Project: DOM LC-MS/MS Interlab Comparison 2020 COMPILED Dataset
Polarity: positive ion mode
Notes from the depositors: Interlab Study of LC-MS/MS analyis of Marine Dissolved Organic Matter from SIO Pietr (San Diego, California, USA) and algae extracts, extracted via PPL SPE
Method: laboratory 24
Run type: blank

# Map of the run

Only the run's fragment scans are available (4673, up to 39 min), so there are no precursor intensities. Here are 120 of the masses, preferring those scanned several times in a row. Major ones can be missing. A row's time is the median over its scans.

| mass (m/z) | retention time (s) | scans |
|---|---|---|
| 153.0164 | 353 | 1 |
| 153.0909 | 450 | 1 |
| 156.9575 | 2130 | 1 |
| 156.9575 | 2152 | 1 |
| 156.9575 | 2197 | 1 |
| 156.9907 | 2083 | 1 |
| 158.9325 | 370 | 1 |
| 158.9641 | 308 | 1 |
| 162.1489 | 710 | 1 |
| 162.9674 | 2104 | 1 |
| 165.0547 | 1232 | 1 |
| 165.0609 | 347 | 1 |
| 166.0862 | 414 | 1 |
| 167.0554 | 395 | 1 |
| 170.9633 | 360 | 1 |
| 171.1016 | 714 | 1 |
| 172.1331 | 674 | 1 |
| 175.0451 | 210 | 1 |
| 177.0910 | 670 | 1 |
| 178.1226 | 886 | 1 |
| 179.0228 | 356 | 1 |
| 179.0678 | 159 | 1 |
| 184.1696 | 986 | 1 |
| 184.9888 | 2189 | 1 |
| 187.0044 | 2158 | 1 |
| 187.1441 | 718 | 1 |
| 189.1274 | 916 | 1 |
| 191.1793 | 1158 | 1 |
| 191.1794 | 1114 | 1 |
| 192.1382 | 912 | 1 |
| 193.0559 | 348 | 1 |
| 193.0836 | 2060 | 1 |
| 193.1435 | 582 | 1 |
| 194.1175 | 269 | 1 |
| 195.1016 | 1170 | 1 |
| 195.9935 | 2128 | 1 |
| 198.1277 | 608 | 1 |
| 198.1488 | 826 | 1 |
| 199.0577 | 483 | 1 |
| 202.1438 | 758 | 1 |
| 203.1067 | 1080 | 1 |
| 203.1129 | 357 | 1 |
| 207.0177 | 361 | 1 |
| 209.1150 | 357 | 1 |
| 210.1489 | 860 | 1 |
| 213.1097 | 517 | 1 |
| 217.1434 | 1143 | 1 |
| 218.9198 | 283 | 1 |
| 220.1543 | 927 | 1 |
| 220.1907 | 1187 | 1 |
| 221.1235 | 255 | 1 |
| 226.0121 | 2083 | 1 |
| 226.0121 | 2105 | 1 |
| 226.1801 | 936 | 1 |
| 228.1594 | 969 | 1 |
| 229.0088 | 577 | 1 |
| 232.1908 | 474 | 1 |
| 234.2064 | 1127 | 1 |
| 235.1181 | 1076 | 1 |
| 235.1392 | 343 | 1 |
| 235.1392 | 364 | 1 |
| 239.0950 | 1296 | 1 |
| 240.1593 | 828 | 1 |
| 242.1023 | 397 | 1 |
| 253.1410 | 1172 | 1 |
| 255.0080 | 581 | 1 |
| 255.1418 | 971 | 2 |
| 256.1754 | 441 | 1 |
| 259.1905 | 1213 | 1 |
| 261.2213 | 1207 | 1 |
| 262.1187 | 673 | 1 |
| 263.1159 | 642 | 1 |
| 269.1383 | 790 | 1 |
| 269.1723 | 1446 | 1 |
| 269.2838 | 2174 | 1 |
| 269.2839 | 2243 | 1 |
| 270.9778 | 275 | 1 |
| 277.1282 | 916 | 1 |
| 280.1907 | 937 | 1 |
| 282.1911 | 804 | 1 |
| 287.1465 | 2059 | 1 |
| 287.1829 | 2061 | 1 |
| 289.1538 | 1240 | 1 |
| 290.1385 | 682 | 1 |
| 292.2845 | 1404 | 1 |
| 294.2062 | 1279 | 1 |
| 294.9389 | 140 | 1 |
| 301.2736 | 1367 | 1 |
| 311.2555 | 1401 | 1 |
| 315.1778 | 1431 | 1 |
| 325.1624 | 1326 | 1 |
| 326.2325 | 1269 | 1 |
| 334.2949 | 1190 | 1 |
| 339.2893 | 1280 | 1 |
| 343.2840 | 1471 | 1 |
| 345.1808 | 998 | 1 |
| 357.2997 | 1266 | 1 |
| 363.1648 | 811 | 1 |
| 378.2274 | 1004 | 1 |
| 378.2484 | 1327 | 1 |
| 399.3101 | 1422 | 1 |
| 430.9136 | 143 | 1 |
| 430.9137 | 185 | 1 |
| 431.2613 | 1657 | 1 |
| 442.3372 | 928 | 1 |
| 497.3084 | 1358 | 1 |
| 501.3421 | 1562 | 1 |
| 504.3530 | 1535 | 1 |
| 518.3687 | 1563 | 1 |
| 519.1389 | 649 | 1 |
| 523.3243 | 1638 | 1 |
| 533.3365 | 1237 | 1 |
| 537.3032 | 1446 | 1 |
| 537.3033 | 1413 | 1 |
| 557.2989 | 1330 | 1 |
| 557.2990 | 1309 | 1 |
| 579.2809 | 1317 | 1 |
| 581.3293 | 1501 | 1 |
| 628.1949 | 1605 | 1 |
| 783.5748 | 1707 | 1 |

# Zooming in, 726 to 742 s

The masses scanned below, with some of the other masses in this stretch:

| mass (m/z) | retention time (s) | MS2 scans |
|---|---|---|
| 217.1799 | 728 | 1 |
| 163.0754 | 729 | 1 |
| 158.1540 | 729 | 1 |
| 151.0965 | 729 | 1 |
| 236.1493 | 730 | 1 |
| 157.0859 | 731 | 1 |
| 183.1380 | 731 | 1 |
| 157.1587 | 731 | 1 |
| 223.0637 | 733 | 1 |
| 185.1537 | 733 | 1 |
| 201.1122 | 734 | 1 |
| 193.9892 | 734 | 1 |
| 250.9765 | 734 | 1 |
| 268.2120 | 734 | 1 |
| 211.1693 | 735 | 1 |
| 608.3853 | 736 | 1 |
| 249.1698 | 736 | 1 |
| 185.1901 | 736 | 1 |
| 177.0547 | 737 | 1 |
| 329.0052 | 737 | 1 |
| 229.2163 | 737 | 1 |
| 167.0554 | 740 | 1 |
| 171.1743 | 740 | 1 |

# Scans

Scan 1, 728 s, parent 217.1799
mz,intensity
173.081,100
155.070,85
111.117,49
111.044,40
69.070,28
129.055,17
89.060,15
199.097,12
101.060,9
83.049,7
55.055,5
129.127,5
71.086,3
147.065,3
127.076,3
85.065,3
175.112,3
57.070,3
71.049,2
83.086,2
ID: Ion C12H25O3+, likely [M+H]+ of C12H24O3; structure open.

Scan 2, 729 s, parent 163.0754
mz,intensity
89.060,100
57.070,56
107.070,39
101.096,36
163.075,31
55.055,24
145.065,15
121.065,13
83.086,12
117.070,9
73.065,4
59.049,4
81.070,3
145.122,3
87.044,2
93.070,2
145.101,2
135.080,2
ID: Ion formula C10H11O2+; adduct and structure open.

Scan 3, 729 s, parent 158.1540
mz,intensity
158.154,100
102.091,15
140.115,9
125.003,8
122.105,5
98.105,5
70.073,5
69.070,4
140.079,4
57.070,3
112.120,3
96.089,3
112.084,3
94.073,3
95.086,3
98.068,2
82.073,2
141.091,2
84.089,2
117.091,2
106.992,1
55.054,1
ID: Ion C9H20NO+, likely [M+H]+ of C9H19NO; structure open.

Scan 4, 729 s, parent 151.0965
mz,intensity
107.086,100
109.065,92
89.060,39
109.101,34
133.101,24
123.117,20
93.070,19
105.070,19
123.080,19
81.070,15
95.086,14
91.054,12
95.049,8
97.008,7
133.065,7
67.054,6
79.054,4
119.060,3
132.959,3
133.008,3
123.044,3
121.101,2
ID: Ion C6H15O4+, likely [M+H]+ of C6H14O4; structure open. Much of the strong signal is not assigned to this ion.

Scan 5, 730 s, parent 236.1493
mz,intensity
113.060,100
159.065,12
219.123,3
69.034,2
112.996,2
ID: Ion formula C10H22NO5+; adduct and structure open. Confidence 1.00.
Fragment ions: 159.065 = C7H11O4+; 113.060 = C6H9O2+

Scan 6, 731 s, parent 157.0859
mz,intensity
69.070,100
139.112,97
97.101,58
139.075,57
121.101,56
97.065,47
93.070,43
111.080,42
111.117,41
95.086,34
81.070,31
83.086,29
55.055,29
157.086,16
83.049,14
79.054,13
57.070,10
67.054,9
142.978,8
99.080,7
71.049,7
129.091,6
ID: Ion C8H13O3+, likely [M+H]+ of C8H12O3; structure open. Confidence 0.76.
Fragment ions: 157.086 = C8H13O3+ precursor; 139.075 = C8H11O2+ loss of H2O; 129.091 = C7H13O2+ loss of CO; 111.080 = C7H11O+ loss of CH2O2; 99.080 = C6H11O+ loss of C2H2O2; 97.065 = C6H9O+ loss of C2H4O2; 95.086 = C7H11+ loss of CH2O3; 93.070 = C7H9+ loss of CH2O2 + H2O; 83.086 = C6H11+ loss of C2H2O3; 83.049 = C5H7O+ loss of C3H6O2; 81.070 = C6H9+ loss of C2H4O3; 79.054 = C6H7+ loss of C2H6O3; 71.049 = C4H7O+ loss of C4H6O2; 69.070 = C5H9+ loss of C3H4O3; 67.054 = C5H7+ loss of C3H6O3; 57.070 = C4H9+; 55.055 = C4H7+

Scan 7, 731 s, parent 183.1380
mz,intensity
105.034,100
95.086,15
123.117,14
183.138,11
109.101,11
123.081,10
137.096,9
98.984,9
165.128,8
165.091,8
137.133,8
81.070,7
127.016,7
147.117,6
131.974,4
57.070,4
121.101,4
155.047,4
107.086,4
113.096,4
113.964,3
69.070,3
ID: Ion C11H19O2+, likely [M+H]+ of C11H18O2; structure open.

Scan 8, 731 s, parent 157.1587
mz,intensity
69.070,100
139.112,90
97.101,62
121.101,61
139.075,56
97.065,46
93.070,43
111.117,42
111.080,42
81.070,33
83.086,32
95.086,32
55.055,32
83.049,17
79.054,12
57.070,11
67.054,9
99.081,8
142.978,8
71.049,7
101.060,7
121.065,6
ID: Ion C10H21O+, likely [M+H]+ of C10H20O; structure open.

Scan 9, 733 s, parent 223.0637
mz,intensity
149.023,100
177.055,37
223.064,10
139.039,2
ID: Likely calcium adduct ion: CaC10H15O3+. Confidence 0.57.

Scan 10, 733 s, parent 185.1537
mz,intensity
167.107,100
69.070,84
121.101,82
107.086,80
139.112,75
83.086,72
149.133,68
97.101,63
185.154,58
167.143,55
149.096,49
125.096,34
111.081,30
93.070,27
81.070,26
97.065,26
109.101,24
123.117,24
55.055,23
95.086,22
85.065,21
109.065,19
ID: Ion formula C11H21O2+; adduct and structure open. Confidence 1.00.
Fragment ions: 185.154 = C11H21O2+ precursor; 167.143 = C11H19O+ loss of H2O; 149.133 = C11H17+ loss of 2 H2O; 139.112 = C9H15O+ loss of C2H6O; 125.096 = C8H13O+ loss of C3H8O; 123.117 = C9H15+ loss of C2H6O2; 121.101 = C9H13+; 111.081 = C7H11O+ loss of C4H10O; 109.101 = C8H13+ loss of C3H8O2; 107.086 = C8H11+; 97.101 = C7H13+ loss of C4H8O2; 97.065 = C6H9O+ loss of C5H12O; 95.086 = C7H11+ loss of C4H10O2; 93.070 = C7H9+; 85.065 = C5H9O+; 83.086 = C6H11+; 81.070 = C6H9+; 69.070 = C5H9+; 55.055 = C4H7+

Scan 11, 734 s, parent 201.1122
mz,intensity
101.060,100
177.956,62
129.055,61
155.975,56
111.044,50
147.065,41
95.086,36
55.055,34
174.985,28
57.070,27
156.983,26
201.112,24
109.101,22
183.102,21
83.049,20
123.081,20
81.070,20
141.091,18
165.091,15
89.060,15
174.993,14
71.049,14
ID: The ion at 101.060 would be the monomer if this is a proton-bound dimer. Mass differences fit H2O to 183.102, 2 H2O to 165.091, C2H4O2 to 141.091, C6H10O4 to 55.055. Low-mass fragments fit 147.065 C6H11O4+, 141.091 C8H13O2+, 129.055 C6H9O3+, 123.081 C8H11O+, 111.044 C6H7O2+, 109.101 C8H13+, 101.060 C5H9O2+, 95.086 C7H11+, 89.060 C4H9O2+, 83.049 C5H7O+, 81.070 C6H9+, 71.049 C4H7O+, 57.070 C4H9+, 55.055 C4H7+.

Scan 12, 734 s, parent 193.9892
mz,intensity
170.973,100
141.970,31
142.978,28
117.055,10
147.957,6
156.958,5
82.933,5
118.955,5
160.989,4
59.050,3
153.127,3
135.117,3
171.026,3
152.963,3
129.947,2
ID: Reads as inorganic or metal-containing ion. Confidence 0.80.

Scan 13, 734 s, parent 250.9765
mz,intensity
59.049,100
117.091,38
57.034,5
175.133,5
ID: No confident match or formula.

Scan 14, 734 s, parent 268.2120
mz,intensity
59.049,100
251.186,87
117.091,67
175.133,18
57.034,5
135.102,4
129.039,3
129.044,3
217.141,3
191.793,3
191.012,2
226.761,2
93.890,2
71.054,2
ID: Ion C12H30NO5+, likely [M+NH4]+ of C12H26O5; structure open. Confidence 0.98. Likely class: Organooxygen compounds.
Fragment ions: 251.186 = C12H27O5+ loss of NH3; 175.133 = C9H19O3+; 117.091 = C6H13O2+; 59.049 = C3H7O+; 57.034 = C3H5O+
Possible structures for C12H26O5 [M+NH4]+ (probability): 3-[3-[3-(3-hydroxypropoxy)propoxy]propoxy]propan-1-ol, OCCCOCCCOCCCOCCCO: 48%; Tetrapropylene glycol, CC(O)COC(C)COC(C)COC(C)CO: 23%; not listed: 29%

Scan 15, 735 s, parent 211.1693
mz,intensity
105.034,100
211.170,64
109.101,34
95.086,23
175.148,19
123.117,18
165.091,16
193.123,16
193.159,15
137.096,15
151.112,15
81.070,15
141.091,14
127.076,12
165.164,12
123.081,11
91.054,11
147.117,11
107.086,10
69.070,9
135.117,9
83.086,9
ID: Ion formula C13H23O2+; adduct and structure open. Confidence 1.00.
Fragment ions: 211.170 = C13H23O2+ precursor; 193.159 = C13H21O+ loss of H2O; 175.148 = C13H19+ loss of 2 H2O; 165.164 = C12H21+ loss of CH2O2; 151.112 = C10H15O+ loss of C3H8O; 147.117 = C11H15+; 141.091 = C8H13O2+ loss of C5H10; 137.096 = C9H13O+ loss of C4H10O; 135.117 = C10H15+ loss of C3H8O2; 127.076 = C7H11O2+ loss of C6H12; 123.117 = C9H15+ loss of C4H8O2; 123.081 = C8H11O+ loss of C5H12O; 109.101 = C8H13+; 107.086 = C8H11+; 95.086 = C7H11+; 91.054 = C7H7+; 83.086 = C6H11+; 81.070 = C6H9+; 69.070 = C5H9+

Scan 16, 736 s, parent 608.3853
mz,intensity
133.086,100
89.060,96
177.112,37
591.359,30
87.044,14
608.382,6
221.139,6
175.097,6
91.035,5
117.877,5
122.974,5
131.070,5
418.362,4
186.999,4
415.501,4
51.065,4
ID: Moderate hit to HO-PEG13-OH, OCCOCCOCCOCCOCCOCCOCCOCCOCCOCCOCCOCCOCCO; C26H54O14 as [M+NH4]+. The formula is firmer than the structure.
Fragment ions: 608.382 = C26H58NO14+ precursor; 221.139 = C10H21O5+; 177.112 = C8H17O4+; 133.086 = C6H13O3+; 89.060 = C4H9O2+; 87.044 = C4H7O2+

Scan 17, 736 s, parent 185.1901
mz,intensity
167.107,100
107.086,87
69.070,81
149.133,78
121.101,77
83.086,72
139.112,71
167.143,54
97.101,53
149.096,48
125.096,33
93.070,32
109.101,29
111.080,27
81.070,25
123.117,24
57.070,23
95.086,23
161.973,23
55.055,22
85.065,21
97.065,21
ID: Ion C12H25O+, likely [M+H]+ of C12H24O; structure open. Much of the strong signal is not assigned to this ion.

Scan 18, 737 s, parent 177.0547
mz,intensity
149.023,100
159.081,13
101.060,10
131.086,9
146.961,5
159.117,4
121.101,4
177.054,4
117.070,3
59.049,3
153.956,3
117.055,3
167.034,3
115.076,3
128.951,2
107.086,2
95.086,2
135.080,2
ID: Tentatively Monoethyl phthalate, CCOC(=O)c1ccccc1C(=O)O or a related isomer (C10H10O4, [M+H-H2O]+). Confidence 0.61.
Fragment ions: 177.054 = C10H9O3+ precursor; 149.023 = C8H5O3+ loss of C2H4
Possible structures for C10H10O4 [M+H-H2O]+ (probability): Monoethyl phthalate, CCOC(=O)c1ccccc1C(=O)O: 27%; not listed: 73%

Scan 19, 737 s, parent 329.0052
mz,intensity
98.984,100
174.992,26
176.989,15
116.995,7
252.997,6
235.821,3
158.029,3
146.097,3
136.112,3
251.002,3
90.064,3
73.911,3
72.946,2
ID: Best ion formula, uncertain: C9H19Cl3O4P+. Confidence 0.83. Likely class: Organic phosphoric acids and derivatives. The selected precursor is its M+2 isotope peak.

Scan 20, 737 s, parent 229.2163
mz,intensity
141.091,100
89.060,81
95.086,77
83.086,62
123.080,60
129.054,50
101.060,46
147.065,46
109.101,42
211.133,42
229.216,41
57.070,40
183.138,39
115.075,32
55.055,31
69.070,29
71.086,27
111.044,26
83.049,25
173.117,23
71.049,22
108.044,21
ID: Ion C14H29O2+, likely [M+H]+ of C14H28O2; structure open. Confidence 0.95.
Fragment ions: 229.216 = C14H29O2+ precursor; 115.075 = C6H11O2+; 109.101 = C8H13+; 101.060 = C5H9O2+; 95.086 = C7H11+; 83.086 = C6H11+; 83.049 = C5H7O+; 71.086 = C5H11+; 71.049 = C4H7O+; 69.070 = C5H9+; 57.070 = C4H9+; 55.055 = C4H7+

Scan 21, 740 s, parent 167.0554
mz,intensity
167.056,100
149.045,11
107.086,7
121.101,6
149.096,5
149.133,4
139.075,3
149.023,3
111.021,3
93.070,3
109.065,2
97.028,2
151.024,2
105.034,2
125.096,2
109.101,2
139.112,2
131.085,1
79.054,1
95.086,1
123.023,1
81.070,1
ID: Reads as siloxane background ion. A better scan would help confirm this. Confidence 0.93.

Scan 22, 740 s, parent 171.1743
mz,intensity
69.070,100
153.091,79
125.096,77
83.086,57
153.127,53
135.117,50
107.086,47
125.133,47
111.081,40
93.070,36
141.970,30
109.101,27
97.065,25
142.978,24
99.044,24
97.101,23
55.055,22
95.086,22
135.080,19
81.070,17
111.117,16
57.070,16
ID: Ion C11H23O+, likely [M+H]+ of C11H22O; structure open. Much of the strong signal is not assigned to this ion.

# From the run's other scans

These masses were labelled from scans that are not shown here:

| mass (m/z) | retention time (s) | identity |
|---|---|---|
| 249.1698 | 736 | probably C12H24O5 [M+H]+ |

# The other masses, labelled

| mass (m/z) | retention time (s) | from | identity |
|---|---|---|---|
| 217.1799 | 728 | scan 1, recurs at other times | probably C12H24O3 [M+H]+ (perhaps background, or a peak's tail) |
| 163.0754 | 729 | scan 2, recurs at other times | probably C10H11O2+ (perhaps background, or a peak's tail) |
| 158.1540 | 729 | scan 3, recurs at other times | probably C9H19NO [M+H]+ (perhaps background, or a peak's tail) |
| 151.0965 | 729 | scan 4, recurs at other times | probably C6H14O4 [M+H]+ (the spectrum may be mixed) (perhaps background, or a peak's tail) |
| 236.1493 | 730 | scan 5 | C10H22NO5+ |
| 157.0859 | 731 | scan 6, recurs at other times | probably C8H12O3 [M+H]+ (perhaps background, or a peak's tail) |
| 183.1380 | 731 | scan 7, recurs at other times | probably C11H18O2 [M+H]+ (perhaps background, or a peak's tail) |
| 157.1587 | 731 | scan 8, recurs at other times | probably C10H20O [M+H]+ (perhaps background, or a peak's tail) |
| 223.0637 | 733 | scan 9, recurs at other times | probably a calcium adduct ion (perhaps background, or a peak's tail) |
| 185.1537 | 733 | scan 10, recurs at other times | C11H21O2+ (perhaps background, or a peak's tail) |
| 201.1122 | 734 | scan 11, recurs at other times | no label (perhaps background, or a peak's tail) |
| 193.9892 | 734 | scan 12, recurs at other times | probably an inorganic or metal-containing ion (perhaps background, or a peak's tail) |
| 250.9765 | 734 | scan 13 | no label |
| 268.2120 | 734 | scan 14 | probably C12H26O5 [M+NH4]+ |
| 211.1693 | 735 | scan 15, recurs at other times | C13H23O2+ (perhaps background, or a peak's tail) |
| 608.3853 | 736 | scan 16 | tentatively HO-PEG13-OH or an isomer, C26H54O14 [M+NH4]+, usually a lab contaminant |
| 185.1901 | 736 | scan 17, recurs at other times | probably C12H24O [M+H]+ (the spectrum may be mixed) (perhaps background, or a peak's tail) |
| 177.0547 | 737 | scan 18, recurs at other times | tentatively Monoethyl phthalate or an isomer, C10H10O4 [M+H-H2O]+, usually a lab contaminant (perhaps background, or a peak's tail) |
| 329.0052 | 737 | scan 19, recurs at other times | perhaps an isotope peak of C9H19Cl3O4P+ (perhaps background, or a peak's tail) |
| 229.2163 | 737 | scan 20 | probably C14H28O2 [M+H]+ |
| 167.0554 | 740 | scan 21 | probably a siloxane background ion |
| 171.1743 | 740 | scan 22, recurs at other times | probably C11H22O [M+H]+ (the spectrum may be mixed) (perhaps background, or a peak's tail) |